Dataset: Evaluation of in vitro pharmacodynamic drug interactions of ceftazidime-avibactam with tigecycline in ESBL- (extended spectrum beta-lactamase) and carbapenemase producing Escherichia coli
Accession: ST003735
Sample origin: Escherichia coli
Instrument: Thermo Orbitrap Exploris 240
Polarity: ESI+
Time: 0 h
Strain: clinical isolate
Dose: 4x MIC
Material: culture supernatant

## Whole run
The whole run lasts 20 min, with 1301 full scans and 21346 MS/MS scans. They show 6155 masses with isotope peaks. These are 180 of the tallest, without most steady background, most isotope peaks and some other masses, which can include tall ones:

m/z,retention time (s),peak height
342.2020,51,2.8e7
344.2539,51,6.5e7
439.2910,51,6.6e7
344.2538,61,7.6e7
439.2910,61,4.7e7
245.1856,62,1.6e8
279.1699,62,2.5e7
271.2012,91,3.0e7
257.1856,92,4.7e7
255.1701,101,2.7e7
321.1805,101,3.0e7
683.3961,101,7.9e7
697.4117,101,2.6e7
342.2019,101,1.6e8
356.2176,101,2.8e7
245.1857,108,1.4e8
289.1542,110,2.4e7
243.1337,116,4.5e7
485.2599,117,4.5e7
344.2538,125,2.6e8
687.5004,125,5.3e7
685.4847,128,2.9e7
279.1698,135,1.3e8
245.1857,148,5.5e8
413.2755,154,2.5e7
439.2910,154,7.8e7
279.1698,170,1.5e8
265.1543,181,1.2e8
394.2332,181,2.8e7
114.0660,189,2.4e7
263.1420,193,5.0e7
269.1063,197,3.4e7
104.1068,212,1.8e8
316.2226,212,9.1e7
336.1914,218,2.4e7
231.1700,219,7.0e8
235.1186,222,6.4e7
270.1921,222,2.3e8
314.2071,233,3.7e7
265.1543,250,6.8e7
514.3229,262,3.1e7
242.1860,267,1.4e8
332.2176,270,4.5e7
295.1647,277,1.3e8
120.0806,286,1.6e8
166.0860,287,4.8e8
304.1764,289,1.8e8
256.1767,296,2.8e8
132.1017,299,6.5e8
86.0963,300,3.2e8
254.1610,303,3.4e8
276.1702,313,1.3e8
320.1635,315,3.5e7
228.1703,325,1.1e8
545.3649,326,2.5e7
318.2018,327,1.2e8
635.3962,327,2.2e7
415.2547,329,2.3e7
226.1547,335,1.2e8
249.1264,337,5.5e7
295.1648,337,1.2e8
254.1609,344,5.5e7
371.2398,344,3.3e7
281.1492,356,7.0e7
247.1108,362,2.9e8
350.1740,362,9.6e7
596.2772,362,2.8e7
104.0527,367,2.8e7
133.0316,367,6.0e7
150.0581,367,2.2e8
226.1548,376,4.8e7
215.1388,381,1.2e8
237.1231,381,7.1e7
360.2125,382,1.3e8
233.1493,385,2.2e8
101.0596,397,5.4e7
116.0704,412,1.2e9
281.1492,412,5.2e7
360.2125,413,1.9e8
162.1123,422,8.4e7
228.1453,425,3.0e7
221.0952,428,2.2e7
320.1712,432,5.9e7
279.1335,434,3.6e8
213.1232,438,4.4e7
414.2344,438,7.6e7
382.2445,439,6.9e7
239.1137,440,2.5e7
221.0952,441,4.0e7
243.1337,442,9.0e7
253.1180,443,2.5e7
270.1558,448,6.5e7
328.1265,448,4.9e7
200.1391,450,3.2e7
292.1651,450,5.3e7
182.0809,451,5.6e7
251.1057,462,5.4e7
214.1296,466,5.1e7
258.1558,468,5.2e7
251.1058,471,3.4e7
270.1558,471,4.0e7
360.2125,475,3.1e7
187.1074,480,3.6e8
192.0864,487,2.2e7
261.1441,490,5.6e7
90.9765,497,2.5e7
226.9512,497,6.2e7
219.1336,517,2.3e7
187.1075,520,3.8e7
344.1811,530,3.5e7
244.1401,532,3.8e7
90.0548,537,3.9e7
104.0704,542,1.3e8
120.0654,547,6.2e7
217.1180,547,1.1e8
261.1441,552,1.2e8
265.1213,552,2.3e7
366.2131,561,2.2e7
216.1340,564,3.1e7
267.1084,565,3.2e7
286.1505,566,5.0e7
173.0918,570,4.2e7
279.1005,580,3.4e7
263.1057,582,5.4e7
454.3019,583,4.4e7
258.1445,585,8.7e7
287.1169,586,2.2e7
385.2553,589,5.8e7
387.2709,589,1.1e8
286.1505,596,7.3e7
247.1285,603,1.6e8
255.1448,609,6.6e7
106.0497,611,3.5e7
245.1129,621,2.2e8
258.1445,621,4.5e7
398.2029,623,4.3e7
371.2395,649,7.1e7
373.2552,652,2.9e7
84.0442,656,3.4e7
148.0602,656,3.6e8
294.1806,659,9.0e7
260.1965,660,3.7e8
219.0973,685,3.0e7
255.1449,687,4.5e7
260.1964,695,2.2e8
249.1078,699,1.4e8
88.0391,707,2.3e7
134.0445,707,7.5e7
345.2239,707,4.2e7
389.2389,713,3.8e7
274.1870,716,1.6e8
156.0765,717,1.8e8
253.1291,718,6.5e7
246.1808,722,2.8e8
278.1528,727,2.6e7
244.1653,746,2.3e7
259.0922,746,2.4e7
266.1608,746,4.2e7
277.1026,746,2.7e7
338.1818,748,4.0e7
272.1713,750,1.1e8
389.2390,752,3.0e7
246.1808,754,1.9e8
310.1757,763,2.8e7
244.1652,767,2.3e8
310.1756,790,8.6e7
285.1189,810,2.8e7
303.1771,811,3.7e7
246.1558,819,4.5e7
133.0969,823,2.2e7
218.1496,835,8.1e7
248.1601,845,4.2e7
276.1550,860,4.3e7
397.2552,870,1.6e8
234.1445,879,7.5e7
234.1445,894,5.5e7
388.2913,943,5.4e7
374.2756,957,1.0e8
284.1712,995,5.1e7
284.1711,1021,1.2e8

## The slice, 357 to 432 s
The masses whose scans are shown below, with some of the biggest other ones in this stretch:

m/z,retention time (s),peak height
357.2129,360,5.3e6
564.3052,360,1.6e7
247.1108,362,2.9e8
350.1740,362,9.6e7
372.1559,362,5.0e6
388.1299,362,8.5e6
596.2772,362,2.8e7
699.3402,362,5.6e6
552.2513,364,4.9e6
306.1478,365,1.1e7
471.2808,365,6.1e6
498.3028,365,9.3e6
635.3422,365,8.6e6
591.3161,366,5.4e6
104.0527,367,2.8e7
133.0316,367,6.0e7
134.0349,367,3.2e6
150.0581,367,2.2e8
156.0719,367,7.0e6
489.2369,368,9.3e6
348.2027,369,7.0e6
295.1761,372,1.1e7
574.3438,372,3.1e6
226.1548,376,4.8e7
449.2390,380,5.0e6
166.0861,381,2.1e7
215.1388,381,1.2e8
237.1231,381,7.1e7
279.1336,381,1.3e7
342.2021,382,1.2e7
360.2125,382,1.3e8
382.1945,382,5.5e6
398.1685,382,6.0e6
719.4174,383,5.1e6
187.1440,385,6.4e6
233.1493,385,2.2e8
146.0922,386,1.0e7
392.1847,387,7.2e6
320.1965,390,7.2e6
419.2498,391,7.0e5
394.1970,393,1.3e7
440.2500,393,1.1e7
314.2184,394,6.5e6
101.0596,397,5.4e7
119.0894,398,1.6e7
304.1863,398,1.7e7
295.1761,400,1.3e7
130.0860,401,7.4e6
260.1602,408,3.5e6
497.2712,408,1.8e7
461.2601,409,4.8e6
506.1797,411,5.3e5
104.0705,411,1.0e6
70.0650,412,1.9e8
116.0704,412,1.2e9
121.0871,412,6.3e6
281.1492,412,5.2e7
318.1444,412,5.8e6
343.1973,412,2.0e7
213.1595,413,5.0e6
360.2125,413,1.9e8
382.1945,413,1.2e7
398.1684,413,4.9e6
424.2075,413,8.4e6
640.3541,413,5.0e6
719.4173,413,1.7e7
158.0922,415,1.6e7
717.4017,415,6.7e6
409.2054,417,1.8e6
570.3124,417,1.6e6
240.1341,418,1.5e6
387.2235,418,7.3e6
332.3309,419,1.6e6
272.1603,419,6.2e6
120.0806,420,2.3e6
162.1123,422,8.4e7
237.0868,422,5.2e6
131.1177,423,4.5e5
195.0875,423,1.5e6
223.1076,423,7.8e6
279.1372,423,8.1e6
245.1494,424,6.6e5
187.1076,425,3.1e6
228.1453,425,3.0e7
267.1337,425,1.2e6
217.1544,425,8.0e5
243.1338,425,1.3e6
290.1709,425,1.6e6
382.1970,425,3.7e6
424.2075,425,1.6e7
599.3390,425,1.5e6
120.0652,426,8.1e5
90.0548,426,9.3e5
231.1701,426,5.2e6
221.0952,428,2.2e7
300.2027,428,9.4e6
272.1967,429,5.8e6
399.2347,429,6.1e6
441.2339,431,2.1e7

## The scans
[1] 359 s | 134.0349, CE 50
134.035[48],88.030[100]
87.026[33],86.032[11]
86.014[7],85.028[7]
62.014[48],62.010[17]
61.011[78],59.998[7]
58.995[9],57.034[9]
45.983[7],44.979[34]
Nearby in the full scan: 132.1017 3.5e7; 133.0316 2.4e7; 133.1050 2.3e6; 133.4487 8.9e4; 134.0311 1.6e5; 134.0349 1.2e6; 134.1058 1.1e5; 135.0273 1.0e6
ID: Composition C5H9O2S+; not identified further. The selected precursor is its M+1 isotope peak.

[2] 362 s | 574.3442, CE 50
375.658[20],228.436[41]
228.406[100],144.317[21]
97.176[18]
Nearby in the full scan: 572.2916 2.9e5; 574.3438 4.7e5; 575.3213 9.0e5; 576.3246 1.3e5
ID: Composition C26H48N5O9+; not identified further. A better scan would help confirm this. Some main peaks are unassigned, so the spectrum may be mixed.

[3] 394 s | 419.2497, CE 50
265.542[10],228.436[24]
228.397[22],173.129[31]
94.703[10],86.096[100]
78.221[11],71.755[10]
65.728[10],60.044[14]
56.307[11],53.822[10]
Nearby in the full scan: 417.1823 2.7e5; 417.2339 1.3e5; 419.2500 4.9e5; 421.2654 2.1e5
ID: Ion C18H35N4O7+, likely [M+H]+ of C18H34N4O7; structure open.

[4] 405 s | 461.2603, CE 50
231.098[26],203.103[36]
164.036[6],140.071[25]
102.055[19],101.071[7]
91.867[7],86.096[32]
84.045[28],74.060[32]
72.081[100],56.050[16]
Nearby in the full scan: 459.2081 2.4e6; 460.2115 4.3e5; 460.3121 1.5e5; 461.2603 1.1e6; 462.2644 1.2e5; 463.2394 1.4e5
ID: Composition C20H37N4O8+; not identified further. Estimated probability 1.00.
Assigned peaks:
- 56.050 C3H6N+
- 72.081 C4H10N+
- 74.060 C3H8NO+
- 84.045 C4H6NO+
- 86.096 C5H12N+
- 101.071 C4H9N2O+
- 102.055 C4H8NO2+
- 140.071 C7H10NO2+
- 203.103 C8H15N2O4+
- 231.098 C9H15N2O5+

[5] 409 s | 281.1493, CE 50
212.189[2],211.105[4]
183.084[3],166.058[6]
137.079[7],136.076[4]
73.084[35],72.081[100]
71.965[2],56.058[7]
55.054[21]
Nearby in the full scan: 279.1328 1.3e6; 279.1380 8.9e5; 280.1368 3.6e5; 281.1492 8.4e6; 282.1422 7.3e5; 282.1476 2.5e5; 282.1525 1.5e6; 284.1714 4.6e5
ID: [M+H]+ of C14H20N2O4; probably Val-Tyr, CC(C)C(N)C(=O)NC(Cc1ccc(O)cc1)C(=O)O or a near isomer. Estimated probability 0.72. Class: Carboxylic acids and derivatives.
Assigned peaks:
- 55.054 C4H7+
- 72.081 C4H10N+
- 136.076 C8H10NO+

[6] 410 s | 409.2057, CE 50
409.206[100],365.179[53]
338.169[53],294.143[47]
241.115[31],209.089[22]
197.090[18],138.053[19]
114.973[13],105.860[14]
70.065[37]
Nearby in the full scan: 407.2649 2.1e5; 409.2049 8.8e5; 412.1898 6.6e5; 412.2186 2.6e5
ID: Ion C17H30N4NaO6+, likely [M+Na]+ of C17H30N4O6; structure open. Estimated probability 0.89.
Structure candidates for C17H30N4O6 [M+Na]+, most likely first:
- 0.19 CC(NC(=O)C1CCCN1C(=O)C(NC(=O)C(N)C(C)O)C(C)C)C(=O)O (in silico)
- 0.08 CC(C)C(NC(=O)C(N)C(C)O)C(=O)N1CCCC1C(=O)N(C)CC(=O)O
- 0.73 not listed
Assigned peaks:
- 70.065 C4H8N+
- 138.053 C5H6N4O+•
- 197.090 C7H14N2NaO3+
- 209.089 C8H14N2NaO3+
- 241.115 C9H18N2NaO4+
- 294.143 C12H21N3NaO4+
- 338.169 C14H25N3NaO5+ loss of C3H5NO
- 365.179 C15H26N4NaO5+ loss of C2H4O
- 409.206 C17H30N4NaO6+ (precursor)

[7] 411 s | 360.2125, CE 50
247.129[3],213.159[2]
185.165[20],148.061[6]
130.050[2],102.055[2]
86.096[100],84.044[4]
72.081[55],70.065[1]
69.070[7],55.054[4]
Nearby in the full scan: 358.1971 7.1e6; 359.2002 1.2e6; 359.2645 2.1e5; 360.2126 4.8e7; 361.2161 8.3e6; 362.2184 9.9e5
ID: [M+H]+ of C16H29N3O6; a weak lead is Ile-Val-Glu, CCC(C)C(N)C(=O)NC(C(=O)NC(CCC(=O)O)C(=O)O)C(C)C or something close to it. Estimated probability 0.52. Class: Polypeptides.
Structure candidates for C16H29N3O6 [M+H]+, most likely first:
- 0.42 Ile-Val-Glu, CCC(C)C(N)C(=O)NC(C(=O)NC(CCC(=O)O)C(=O)O)C(C)C
- 0.06 Leu-Val-Glu, CC(C)CC(N)C(=O)NC(C(=O)NC(CCC(=O)O)C(=O)O)C(C)C
- 0.04 Val-Ile-Glu, CCC(C)C(NC(=O)C(N)C(C)C)C(=O)NC(CCC(=O)O)C(=O)O
- 0.48 not listed
Assigned peaks:
- 55.054 C4H7+
- 69.070 C5H9+
- 72.081 C4H10N+
- 86.096 C5H12N+
- 148.061 C5H10NO4+
- 185.165 C10H21N2O+

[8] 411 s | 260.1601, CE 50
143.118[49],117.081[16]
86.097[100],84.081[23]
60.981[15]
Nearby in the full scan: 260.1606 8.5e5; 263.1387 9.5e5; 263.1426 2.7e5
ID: [M+H]+ of C11H21N3O4; a weak lead is Gly-Ile-Ala, CCC(C)C(NC(=O)CN)C(=O)NC(C)C(=O)O or something close to it. Estimated probability 0.53. Class: Carboxylic acids and derivatives.
Assigned peaks:
- 84.081 C5H10N+
- 86.097 C5H12N+
- 143.118 C7H15N2O+

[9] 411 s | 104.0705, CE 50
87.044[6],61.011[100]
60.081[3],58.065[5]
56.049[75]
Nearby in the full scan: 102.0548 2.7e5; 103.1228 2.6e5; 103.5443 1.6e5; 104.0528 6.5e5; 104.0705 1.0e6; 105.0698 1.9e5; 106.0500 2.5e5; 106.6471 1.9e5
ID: Ion C4H10NO2+, likely [M+H]+ of C4H9NO2; structure open. Some main peaks are unassigned, so the spectrum may be mixed.

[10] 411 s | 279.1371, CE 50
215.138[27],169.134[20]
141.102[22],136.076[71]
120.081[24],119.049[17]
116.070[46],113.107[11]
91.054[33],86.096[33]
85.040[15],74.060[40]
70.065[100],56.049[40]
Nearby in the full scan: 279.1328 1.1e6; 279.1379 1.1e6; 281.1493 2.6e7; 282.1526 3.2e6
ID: Ion C11H23N2O4S+, likely [M+H]+ of C11H22N2O4S; structure open. Estimated probability 0.74. Class: Carboxylic acids and derivatives.
Assigned peaks:
- 56.049 C3H6N+
- 70.065 C4H8N+
- 74.060 C3H8NO+
- 85.040 C3H5N2O+
- 86.096 C5H12N+
- 91.054 C7H7+
- 113.107 C6H13N2+
- 116.070 C5H10NO2+
- 119.049 C8H7O+
- 120.081 C8H10N+
- 136.076 C8H10NO+
- 141.102 C7H13N2O+
- 169.134 C9H17N2O+
- 215.138 C10H19N2O3+ loss of CH4OS

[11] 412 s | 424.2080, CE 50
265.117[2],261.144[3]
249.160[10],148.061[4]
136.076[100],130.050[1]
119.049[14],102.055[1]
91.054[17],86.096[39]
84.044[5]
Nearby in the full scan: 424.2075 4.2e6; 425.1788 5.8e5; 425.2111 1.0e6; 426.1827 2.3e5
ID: [M+H]+ of C20H29N3O7; a weak lead is Tyr-Ile-Glu, CCC(C)C(NC(=O)C(N)Cc1ccc(O)cc1)C(=O)NC(CCC(=O)O)C(=O)O or something close to it. Estimated probability 0.53. Class: Polypeptides.
Assigned peaks:
- 84.044 C4H6NO+
- 86.096 C5H12N+
- 91.054 C7H7+
- 119.049 C8H7O+
- 136.076 C8H10NO+
- 148.061 C5H10NO4+
- 249.160 C14H21N2O2+

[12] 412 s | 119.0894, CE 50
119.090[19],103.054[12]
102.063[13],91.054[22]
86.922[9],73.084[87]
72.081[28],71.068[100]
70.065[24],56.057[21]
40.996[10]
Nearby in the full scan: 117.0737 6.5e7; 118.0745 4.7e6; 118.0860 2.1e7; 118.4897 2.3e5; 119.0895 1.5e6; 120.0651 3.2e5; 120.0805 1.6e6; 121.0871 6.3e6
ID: Composition C5H12NO2+; not identified further. The selected precursor is its M+1 isotope peak.

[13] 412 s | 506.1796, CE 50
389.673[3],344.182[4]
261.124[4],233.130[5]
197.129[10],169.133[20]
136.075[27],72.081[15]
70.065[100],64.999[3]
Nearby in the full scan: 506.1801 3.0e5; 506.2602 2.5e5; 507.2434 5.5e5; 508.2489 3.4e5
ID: Small ions: 169.133 C9H17N2O+, 136.075 C8H10NO+, 72.081 C4H10N+, 70.065 C4H8N+. Formula: undetermined. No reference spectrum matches.

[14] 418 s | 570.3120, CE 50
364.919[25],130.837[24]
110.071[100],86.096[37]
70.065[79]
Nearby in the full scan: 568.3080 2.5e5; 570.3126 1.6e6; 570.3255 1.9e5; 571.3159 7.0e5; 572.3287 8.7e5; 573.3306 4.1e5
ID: Small ions: 110.071 C5H8N3+, 86.096 C5H12N+, 70.065 C4H8N+. Formula candidates: C26H44N5O9+, score 0.14. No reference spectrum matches.

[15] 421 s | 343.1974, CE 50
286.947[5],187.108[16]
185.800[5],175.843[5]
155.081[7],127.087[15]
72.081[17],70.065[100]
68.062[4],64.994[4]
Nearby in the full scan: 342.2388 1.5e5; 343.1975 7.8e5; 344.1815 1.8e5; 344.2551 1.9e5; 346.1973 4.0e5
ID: Ion C15H27N4O5+, likely [M+H]+ of C15H26N4O5; structure open. Estimated probability 0.98. Class: Polypeptides.
Structure candidates for C15H26N4O5 [M+H]+, most likely first:
- 0.23 CC(NC(=O)C1CCCN1C(=O)CNC(=O)C(N)C(C)C)C(=O)O (in silico)
- 0.77 not listed
Assigned peaks:
- 70.065 C4H8N+
- 72.081 C4H10N+
- 127.087 C6H11N2O+
- 155.081 C7H11N2O2+
- 187.108 C8H15N2O3+

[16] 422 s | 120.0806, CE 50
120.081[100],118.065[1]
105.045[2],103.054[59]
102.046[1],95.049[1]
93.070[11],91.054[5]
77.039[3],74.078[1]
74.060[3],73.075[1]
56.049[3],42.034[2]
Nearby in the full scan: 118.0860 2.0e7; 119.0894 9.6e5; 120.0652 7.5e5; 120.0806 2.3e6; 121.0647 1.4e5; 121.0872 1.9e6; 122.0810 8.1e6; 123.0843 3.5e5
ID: Composition C8H10N+; not identified further. May be an in-source fragment. Estimated probability 1.00.
Assigned peaks:
- 56.049 C3H6N+ loss of C5H4
- 77.039 C6H5+ loss of C2H5N
- 91.054 C7H7+ loss of CH3N
- 93.070 C7H9+ loss of HCN
- 103.054 C8H7+ loss of NH3
- 120.081 C8H10N+ (precursor)

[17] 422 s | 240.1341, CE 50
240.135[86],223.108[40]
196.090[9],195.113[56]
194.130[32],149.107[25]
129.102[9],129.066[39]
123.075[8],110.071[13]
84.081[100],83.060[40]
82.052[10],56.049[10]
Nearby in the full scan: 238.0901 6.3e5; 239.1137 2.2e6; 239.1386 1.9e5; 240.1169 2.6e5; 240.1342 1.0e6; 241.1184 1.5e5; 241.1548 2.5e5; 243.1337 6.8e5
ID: Composition C11H18N3O3+; not identified further. Estimated probability 0.99. Class: Carboxylic acids and derivatives.
Assigned peaks:
- 56.049 C3H6N+
- 83.060 C4H7N2+
- 84.081 C5H10N+
- 110.071 C5H8N3+
- 129.066 C5H9N2O2+
- 129.102 C6H13N2O+
- 149.107 C9H13N2+ loss of C2H5NO3
- 195.113 C10H15N2O2+ loss of CH3NO
- 223.108 C11H15N2O3+ loss of NH3
- 240.135 C11H18N3O3+ (precursor)

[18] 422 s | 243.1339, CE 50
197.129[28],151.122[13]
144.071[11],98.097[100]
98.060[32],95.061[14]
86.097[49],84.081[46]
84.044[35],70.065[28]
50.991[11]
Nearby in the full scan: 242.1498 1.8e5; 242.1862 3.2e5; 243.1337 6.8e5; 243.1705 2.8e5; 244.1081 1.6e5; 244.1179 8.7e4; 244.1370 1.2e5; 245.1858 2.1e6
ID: Composition C11H19N2O4+; not identified further. Estimated probability 0.99.
Assigned peaks:
- 70.065 C4H8N+
- 84.044 C4H6NO+
- 84.081 C5H10N+
- 86.097 C5H12N+
- 95.061 C5H7N2+
- 98.060 C5H8NO+
- 98.097 C6H12N+
- 151.122 C9H15N2+ loss of C2H4O4
- 197.129 C10H17N2O2+ loss of CH2O2

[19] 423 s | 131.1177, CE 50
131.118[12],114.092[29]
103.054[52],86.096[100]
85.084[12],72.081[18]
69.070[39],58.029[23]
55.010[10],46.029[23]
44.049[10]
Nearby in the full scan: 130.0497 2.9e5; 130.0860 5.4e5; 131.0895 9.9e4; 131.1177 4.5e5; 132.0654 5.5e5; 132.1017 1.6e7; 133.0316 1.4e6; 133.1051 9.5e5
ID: Ion C6H15N2O+, likely [M+H]+ of C6H14N2O; structure open. Estimated probability 0.96. Class: Carboxylic acids and derivatives.
Structure candidates for C6H14N2O [M+H]+, most likely first:
- 0.45 N-(5-aminopentyl)formamide, NCCCCCNC=O
- 0.55 not listed
Assigned peaks:
- 44.049 C2H6N+ loss of C4H9NO
- 46.029 CH4NO+ loss of C5H11N
- 58.029 C2H4NO+ loss of C4H11N
- 69.070 C5H9+ loss of CH6N2O
- 72.081 C4H10N+ loss of C2H5NO
- 86.096 C5H12N+ loss of CH3NO
- 114.092 C6H12NO+ loss of NH3
- 131.118 C6H15N2O+ (precursor)

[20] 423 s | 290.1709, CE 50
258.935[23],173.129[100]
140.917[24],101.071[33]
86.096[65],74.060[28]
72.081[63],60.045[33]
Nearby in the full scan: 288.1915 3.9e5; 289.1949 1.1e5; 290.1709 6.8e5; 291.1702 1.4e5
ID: Ion C12H24N3O5+, likely [M+H]+ of C12H23N3O5; structure open. Estimated probability 0.97.
Structure candidates for C12H23N3O5 [M+H]+, most likely first:
- 0.06 Ser-Ile-Ala, CCC(C)C(NC(=O)C(N)CO)C(=O)NC(C)C(=O)O
- 0.05 Ser-Leu-Ala, CC(C)CC(NC(=O)C(N)CO)C(=O)NC(C)C(=O)O
- 0.04 Leu-Ser-Ala, CC(C)CC(N)C(=O)NC(CO)C(=O)NC(C)C(=O)O
- 0.85 not listed
Assigned peaks:
- 60.045 C2H6NO+
- 72.081 C4H10N+
- 74.060 C3H8NO+
- 86.096 C5H12N+
- 101.071 C4H9N2O+
- 173.129 C8H17N2O2+

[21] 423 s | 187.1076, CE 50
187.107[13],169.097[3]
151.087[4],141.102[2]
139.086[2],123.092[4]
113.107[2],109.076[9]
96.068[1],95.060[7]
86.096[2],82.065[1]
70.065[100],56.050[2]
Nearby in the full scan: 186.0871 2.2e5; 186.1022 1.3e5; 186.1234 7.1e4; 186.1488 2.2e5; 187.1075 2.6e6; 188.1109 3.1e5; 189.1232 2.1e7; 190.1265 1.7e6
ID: Composition C8H15N2O3+; not identified further. May be an in-source fragment. Estimated probability 1.00.
Assigned peaks:
- 70.065 C4H8N+
- 95.060 C5H7N2+ loss of C3H8O3
- 109.076 C6H9N2+ loss of C2H6O3
- 151.087 C8H11N2O+ loss of 2 H2O
- 187.107 C8H15N2O3+ (precursor)

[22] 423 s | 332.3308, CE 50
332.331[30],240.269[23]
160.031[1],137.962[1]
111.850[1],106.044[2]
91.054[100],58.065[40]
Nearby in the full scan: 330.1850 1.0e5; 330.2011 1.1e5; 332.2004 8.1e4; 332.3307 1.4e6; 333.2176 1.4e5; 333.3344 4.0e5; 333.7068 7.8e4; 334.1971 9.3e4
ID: Composition C23H42N+; not identified further. Estimated probability 1.00. Class: Benzene and substituted derivatives.
Assigned peaks:
- 58.065 C3H8N+
- 91.054 C7H7+
- 240.269 C16H34N+ loss of C7H8
- 332.331 C23H42N+ (precursor)

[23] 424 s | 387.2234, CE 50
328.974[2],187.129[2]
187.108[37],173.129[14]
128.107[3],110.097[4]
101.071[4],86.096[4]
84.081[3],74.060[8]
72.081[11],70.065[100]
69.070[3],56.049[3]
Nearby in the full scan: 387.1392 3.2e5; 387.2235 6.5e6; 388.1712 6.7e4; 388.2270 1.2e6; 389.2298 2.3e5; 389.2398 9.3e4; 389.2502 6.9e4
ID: This mass peaks at the same time as that of scan 6, and together they fit one molecule, C17H30N4O6, as [M+Na]+ there and [M+H]+ here. That would make the ion C17H31N4O6+.
Structure candidates for C17H30N4O6 [M+H]+, most likely first:
- 0.17 CC(NC(=O)C1CCCN1C(=O)C(NC(=O)C(N)C(C)O)C(C)C)C(=O)O (in silico)
- 0.83 not listed
Assigned peaks:
- 70.065 C4H8N+
- 72.081 C4H10N+
- 74.060 C3H8NO+
- 173.129 C8H17N2O2+
- 187.108 C8H15N2O3+

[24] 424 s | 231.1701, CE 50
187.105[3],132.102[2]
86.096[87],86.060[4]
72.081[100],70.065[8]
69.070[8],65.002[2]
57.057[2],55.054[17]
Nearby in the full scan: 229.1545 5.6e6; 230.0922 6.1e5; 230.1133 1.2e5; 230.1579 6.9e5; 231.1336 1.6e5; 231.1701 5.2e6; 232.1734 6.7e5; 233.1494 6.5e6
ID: Level 3: C11H22N2O3 | [M+H]+ | ValylIsoleucine or isomer | CCC(C)C(NC(=O)C(N)C(C)C)C(=O)O. (Organic acids and derivatives / Carboxylic acids and derivatives).
Assigned peaks:
- 55.054 C4H7+
- 70.065 C4H8N+
- 72.081 C4H10N+
- 86.096 C5H12N+
- 132.102 C6H14NO2+ loss of C5H9NO

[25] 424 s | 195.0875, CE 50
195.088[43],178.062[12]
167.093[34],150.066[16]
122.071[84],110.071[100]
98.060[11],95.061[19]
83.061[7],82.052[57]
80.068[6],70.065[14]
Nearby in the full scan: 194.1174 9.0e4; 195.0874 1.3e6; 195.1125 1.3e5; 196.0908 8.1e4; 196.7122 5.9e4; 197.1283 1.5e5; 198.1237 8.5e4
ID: Composition C8H11N4O2+; not identified further. Estimated probability 1.00. Class: Carboxylic acids and derivatives. May be an in-source fragment.
Assigned peaks:
- 70.065 C4H8N+
- 83.061 C4H7N2+
- 95.061 C5H7N2+
- 98.060 C5H8NO+ loss of C3H3N3O
- 110.071 C5H8N3+ loss of C3H3NO2
- 122.071 C6H8N3+ loss of C2H3NO2
- 150.066 C7H8N3O+ loss of CH3NO
- 167.093 C7H11N4O+ loss of CO
- 195.088 C8H11N4O2+ (precursor)

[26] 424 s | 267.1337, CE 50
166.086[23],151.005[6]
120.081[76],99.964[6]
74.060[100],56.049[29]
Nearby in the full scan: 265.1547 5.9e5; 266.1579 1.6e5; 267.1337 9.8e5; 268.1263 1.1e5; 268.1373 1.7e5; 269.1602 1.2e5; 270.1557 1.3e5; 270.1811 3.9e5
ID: [M+H]+ of C13H18N2O4: H-Thr-Phe-OH, CC(O)C(N)C(=O)NC(Cc1ccccc1)C(=O)O, or an isomer much like it. Estimated probability 0.92. Class: Carboxylic acids and derivatives.
Assigned peaks:
- 56.049 C3H6N+
- 74.060 C3H8NO+
- 120.081 C8H10N+
- 166.086 C9H12NO2+

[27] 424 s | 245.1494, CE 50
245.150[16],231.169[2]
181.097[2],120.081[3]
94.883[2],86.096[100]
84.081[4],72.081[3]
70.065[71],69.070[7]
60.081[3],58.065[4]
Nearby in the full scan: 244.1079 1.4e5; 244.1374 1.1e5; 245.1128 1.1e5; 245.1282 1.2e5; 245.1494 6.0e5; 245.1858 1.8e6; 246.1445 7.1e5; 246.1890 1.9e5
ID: Ion C11H21N2O4+, likely [M+H]+ of C11H20N2O4; structure open. Estimated probability 0.88. Class: Carboxylic acids and derivatives. The spectrum may be mixed.
Assigned peaks:
- 58.065 C3H8N+
- 69.070 C5H9+
- 70.065 C4H8N+
- 86.096 C5H12N+
- 245.150 C11H21N2O4+ (precursor)

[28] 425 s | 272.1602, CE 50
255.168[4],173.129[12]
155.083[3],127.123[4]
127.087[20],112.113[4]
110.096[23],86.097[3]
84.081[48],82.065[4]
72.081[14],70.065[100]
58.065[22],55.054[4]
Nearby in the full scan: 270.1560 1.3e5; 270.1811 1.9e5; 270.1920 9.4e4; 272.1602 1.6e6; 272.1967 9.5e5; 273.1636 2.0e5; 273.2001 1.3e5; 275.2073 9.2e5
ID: Ion C12H22N3O4+, likely [M+H]+ of C12H21N3O4; structure open. Estimated probability 0.96. Class: Carboxylic acids and derivatives.
Assigned peaks:
- 58.065 C3H8N+
- 70.065 C4H8N+
- 72.081 C4H10N+
- 82.065 C5H8N+
- 84.081 C5H10N+
- 110.096 C7H12N+
- 127.087 C6H11N2O+
- 127.123 C7H15N2+
- 173.129 C8H17N2O2+ loss of C4H5NO2

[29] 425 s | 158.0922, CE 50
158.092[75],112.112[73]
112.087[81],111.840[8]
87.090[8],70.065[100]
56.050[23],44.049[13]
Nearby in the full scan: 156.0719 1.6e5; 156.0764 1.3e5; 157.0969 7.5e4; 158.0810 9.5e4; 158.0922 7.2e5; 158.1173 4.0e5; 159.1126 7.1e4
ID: Ion C6H12N3O2+, likely [M+H]+ of C6H11N3O2; structure open. Estimated probability 0.94. Class: Carboxylic acids and derivatives.
Structure candidates for C6H11N3O2 [M+H]+, most likely first:
- 0.18 2-amino-5-(cyanoamino)pentanoic acid, N#CNCCCC(N)C(=O)O
- 0.18 NC1=NCCCC(C(=O)O)N1
- 0.04 2-amino-2-(propyliminomethylimino)acetic acid, CCCN=CN=C(N)C(=O)O
- 0.60 not listed
Assigned peaks:
- 44.049 C2H6N+
- 56.050 C3H6N+
- 70.065 C4H8N+ loss of C2H4N2O2
- 112.087 C5H10N3+ loss of CH2O2
- 158.092 C6H12N3O2+ (precursor)

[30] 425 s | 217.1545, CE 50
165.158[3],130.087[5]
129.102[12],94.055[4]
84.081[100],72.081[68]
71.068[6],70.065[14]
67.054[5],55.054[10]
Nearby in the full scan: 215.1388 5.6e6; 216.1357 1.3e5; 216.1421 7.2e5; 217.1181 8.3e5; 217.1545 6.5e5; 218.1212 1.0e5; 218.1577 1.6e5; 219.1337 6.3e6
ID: Ion C10H21N2O3+, likely [M+H]+ of C10H20N2O3; structure open. Estimated probability 0.84. The spectrum may be mixed.
Structure candidates for C10H20N2O3 [M+H]+, most likely first:
- 0.12 Valylvaline, CC(C)C(N)C(=O)NC(C(=O)O)C(C)C
- 0.88 not listed
Assigned peaks:
- 55.054 C4H7+
- 67.054 C5H7+
- 70.065 C4H8N+
- 72.081 C4H10N+
- 84.081 C5H10N+
- 129.102 C6H13N2O+ loss of C4H8O2
- 130.087 C6H12NO2+ loss of C4H9NO

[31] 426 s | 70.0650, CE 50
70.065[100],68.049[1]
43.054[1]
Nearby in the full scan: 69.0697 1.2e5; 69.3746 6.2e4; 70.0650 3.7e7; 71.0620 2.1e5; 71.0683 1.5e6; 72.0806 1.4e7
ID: Composition C4H8N+; not identified further. Estimated probability 0.99.
Assigned peaks:
- 43.054 C3H7+ loss of HCN
- 70.065 C4H8N+ (precursor)

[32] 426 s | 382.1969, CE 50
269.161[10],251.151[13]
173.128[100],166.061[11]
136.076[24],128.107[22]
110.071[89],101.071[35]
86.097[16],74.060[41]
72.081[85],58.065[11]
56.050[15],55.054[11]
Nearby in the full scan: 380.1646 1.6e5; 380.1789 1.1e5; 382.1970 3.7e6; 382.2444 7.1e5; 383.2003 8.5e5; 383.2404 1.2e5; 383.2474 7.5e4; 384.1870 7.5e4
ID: Ion C18H28N3O6+, likely [M+H]+ of C18H27N3O6; structure open. Estimated probability 0.97. Class: Polypeptides.
Structure candidates for C18H27N3O6 [M+H]+, most likely first:
- 0.50 Thr-Val-Tyr, CC(C)C(NC(=O)C(N)C(C)O)C(=O)NC(Cc1ccc(O)cc1)C(=O)O
- 0.04 Val-Thr-Tyr, CC(C)C(N)C(=O)NC(C(=O)NC(Cc1ccc(O)cc1)C(=O)O)C(C)O
- 0.46 not listed
Assigned peaks:
- 55.054 C4H7+
- 56.050 C3H6N+
- 58.065 C3H8N+
- 72.081 C4H10N+
- 74.060 C3H8NO+
- 86.097 C5H12N+
- 101.071 C4H9N2O+
- 110.071 C5H8N3+
- 128.107 C7H14NO+
- 136.076 C8H10NO+
- 166.061 C7H8N3O2+
- 173.128 C8H17N2O2+
- 251.151 C14H21NO3+•
- 269.161 C14H23NO4+•

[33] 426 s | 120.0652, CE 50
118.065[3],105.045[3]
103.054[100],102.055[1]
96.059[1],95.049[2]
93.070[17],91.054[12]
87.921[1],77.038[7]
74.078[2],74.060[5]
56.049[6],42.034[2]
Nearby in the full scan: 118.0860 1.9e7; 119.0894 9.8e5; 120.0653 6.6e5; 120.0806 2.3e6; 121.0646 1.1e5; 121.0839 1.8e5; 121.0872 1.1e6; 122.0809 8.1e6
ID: Composition C4H10NO3+; not identified further. The spectrum may be mixed.

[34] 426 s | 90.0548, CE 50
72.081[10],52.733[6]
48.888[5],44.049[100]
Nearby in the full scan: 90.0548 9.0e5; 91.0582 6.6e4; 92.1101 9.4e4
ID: Tentatively Alanine, CC(N)C(=O)O (C3H7NO2, [M+H]+). Estimated probability 0.51. Class: Carboxylic acids and derivatives.
Structure candidates for C3H7NO2 [M+H]+, most likely first:
- 0.51 Alanine, CC(N)C(=O)O
- 0.13 Sarcosine, CNCC(=O)O
- 0.36 not listed
Assigned peaks:
- 44.049 C2H6N+ loss of CH2O2

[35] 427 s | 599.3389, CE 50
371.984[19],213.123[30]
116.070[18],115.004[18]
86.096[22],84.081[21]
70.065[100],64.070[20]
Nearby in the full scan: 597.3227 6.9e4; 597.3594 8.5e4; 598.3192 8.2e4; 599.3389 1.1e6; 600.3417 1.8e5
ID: Small ions: 86.096 C5H12N+, 84.081 C5H10N+, 70.065 C4H8N+. Formula: undetermined. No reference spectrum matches.

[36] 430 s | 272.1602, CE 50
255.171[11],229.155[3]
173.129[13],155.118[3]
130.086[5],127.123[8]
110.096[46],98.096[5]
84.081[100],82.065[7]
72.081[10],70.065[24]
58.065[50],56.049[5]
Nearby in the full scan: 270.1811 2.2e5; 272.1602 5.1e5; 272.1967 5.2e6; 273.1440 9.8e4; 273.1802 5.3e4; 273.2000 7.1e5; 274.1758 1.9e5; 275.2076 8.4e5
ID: Ion C12H22N3O4+, likely [M+H]+ of C12H21N3O4; structure open. A better scan would help confirm this. Estimated probability 0.92. The spectrum may be mixed.
Structure candidates for C12H21N3O4 [M+H]+, most likely first:
- 0.33 Pro-Val-Gly, CC(C)C(NC(=O)C1CCCN1)C(=O)NCC(=O)O
- 0.67 not listed
Assigned peaks:
- 56.049 C3H6N+
- 58.065 C3H8N+
- 70.065 C4H8N+
- 72.081 C4H10N+
- 82.065 C5H8N+
- 84.081 C5H10N+
- 98.096 C6H12N+
- 110.096 C7H12N+
- 127.123 C7H15N2+
- 130.086 C6H12NO2+
- 173.129 C8H17N2O2+ loss of C4H5NO2

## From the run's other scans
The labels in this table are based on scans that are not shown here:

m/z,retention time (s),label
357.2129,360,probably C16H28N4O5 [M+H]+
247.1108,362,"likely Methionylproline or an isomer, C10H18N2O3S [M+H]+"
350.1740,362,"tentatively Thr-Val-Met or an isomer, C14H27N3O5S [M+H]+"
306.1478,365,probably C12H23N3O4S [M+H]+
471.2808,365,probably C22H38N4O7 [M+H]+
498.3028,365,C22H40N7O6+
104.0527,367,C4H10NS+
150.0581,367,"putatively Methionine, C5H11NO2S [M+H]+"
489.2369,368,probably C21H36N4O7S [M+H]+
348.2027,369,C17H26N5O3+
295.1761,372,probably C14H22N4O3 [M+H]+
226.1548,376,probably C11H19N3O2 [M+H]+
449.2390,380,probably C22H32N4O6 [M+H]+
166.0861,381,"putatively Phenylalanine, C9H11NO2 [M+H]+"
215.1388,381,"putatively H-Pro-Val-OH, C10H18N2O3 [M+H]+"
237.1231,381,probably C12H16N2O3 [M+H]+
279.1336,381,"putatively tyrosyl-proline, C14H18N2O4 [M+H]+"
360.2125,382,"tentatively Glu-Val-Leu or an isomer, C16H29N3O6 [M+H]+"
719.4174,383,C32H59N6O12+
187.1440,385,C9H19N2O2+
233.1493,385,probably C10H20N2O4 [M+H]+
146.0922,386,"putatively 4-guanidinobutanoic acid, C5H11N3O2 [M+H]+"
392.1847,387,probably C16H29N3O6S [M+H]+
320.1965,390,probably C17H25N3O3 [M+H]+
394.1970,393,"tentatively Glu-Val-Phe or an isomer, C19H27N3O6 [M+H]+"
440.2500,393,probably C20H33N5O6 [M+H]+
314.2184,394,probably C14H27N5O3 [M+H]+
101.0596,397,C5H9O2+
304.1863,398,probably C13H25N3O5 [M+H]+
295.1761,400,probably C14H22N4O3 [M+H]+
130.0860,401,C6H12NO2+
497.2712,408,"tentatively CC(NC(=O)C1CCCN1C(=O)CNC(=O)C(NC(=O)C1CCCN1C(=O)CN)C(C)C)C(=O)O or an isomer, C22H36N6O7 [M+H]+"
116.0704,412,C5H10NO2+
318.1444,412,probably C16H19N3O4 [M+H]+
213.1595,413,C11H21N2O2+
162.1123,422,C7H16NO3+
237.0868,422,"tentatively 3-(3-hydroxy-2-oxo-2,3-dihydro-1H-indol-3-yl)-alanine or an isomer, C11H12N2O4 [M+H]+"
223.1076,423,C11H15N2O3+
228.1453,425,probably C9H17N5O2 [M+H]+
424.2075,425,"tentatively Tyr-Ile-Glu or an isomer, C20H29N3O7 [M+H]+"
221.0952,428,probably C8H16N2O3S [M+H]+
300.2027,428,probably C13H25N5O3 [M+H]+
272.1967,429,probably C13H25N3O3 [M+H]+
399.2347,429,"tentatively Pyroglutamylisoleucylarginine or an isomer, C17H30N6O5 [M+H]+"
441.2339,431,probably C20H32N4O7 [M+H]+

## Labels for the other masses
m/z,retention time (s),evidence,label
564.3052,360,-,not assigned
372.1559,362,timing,probably [M+Na]+ of the molecule that gives 350.1740 (tentatively Thr-Val-Met or an isomer)
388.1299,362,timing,probably [M+K]+ of the molecule that gives 350.1740 (tentatively Thr-Val-Met or an isomer)
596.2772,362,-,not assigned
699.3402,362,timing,probably [2M+H]+ of the molecule that gives 350.1740 (tentatively Thr-Val-Met or an isomer)
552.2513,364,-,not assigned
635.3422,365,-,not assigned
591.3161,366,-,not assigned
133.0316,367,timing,probably [M+H-NH3]+ of the molecule that gives 150.0581 (putatively Methionine)
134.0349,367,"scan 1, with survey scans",probably an isotope peak of 133.0316
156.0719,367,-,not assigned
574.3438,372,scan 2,probably C26H48N5O9+ (the spectrum may be mixed)
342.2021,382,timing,probably [M+H-H2O]+ of the molecule that gives 360.2125 (tentatively Glu-Val-Leu or an isomer)
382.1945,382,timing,probably [M+Na]+ of the molecule that gives 360.2125 (tentatively Glu-Val-Leu or an isomer)
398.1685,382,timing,probably [M+K]+ of the molecule that gives 360.2125 (tentatively Glu-Val-Leu or an isomer)
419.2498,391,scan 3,probably C18H34N4O7 [M+H]+
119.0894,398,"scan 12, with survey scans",probably an isotope peak of 118.0860
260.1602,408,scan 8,"tentatively Gly-Ile-Ala or an isomer, C11H21N3O4 [M+H]+"
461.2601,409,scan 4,C20H37N4O8+
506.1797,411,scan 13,not assigned
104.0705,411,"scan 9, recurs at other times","probably C4H9NO2 [M+H]+ (the spectrum may be mixed) (perhaps background, or a peak's tail)"
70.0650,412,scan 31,C4H8N+
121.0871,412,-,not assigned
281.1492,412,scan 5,"likely Val-Tyr or an isomer, C14H20N2O4 [M+H]+"
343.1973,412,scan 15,probably C15H26N4O5 [M+H]+
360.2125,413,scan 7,"tentatively Ile-Val-Glu or an isomer, C16H29N3O6 [M+H]+"
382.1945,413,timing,probably [M+Na]+ of the molecule that gives 360.2125 (tentatively Ile-Val-Glu or an isomer)
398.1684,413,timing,probably [M+K]+ of the molecule that gives 360.2125 (tentatively Ile-Val-Glu or an isomer)
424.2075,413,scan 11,"tentatively Tyr-Ile-Glu or an isomer, C20H29N3O7 [M+H]+"
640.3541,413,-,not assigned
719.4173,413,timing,probably [2M+H]+ of the molecule that gives 360.2125 (tentatively Ile-Val-Glu or an isomer)
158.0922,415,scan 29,probably C6H11N3O2 [M+H]+
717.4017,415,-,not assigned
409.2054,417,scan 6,probably C17H30N4O6 [M+Na]+
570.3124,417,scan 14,not assigned
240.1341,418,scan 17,C11H18N3O3+
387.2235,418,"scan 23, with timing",probably [M+H]+ of the molecule that gives 409.2054 (C17H30N4O6)
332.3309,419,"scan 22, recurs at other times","C23H42N+ (perhaps background, or a peak's tail)"
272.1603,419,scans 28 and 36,probably C12H21N3O4 [M+H]+
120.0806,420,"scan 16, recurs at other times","C8H10N+ (perhaps background, or a peak's tail)"
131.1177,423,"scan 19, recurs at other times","probably C6H14N2O [M+H]+ (perhaps background, or a peak's tail)"
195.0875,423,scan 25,C8H11N4O2+
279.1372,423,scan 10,probably C11H22N2O4S [M+H]+
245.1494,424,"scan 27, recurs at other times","probably C11H20N2O4 [M+H]+ (the spectrum may be mixed) (perhaps background, or a peak's tail)"
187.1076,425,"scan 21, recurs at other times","C8H15N2O3+ (perhaps background, or a peak's tail)"
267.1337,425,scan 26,"H-Thr-Phe-OH or an isomer, C13H18N2O4 [M+H]+"
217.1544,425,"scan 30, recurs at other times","probably C10H20N2O3 [M+H]+ (the spectrum may be mixed) (perhaps background, or a peak's tail)"
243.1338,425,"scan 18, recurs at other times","C11H19N2O4+ (perhaps background, or a peak's tail)"
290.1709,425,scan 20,probably C12H23N3O5 [M+H]+
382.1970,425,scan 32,probably C18H27N3O6 [M+H]+
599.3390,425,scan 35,not assigned
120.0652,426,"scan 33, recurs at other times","probably C4H10NO3+ (the spectrum may be mixed) (perhaps background, or a peak's tail)"
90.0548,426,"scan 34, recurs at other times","tentatively Alanine, C3H7NO2 [M+H]+ (perhaps background, or a peak's tail)"
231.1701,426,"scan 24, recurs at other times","tentatively ValylIsoleucine or an isomer, C11H22N2O3 [M+H]+ (perhaps background, or a peak's tail)"

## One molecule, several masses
- At 362 s, 4 masses probably come from one molecule, tentatively Thr-Val-Met or an isomer (C14H27N3O5S): 350.1740 [M+H]+, 372.1559 [M+Na]+, 388.1299 [M+K]+ and 699.3402 [2M+H]+.
- At 367 s, 2 masses probably come from one molecule, putatively Methionine (C5H11NO2S): 150.0581 [M+H]+ and 133.0316 [M+H-NH3]+.
- At 382 s, 4 masses probably come from one molecule, tentatively Glu-Val-Leu or an isomer (C16H29N3O6): 360.2125 [M+H]+, 382.1945 [M+Na]+, 398.1685 [M+K]+ and 342.2021 [M+H-H2O]+.
- At 413 s, 4 masses probably come from one molecule, tentatively Ile-Val-Glu or an isomer (C16H29N3O6): 360.2125 [M+H]+, 382.1945 [M+Na]+, 398.1684 [M+K]+ and 719.4173 [2M+H]+.
- At 417 s, 2 masses probably come from one molecule, C17H30N4O6: 409.2054 [M+Na]+ and 387.2235 [M+H]+.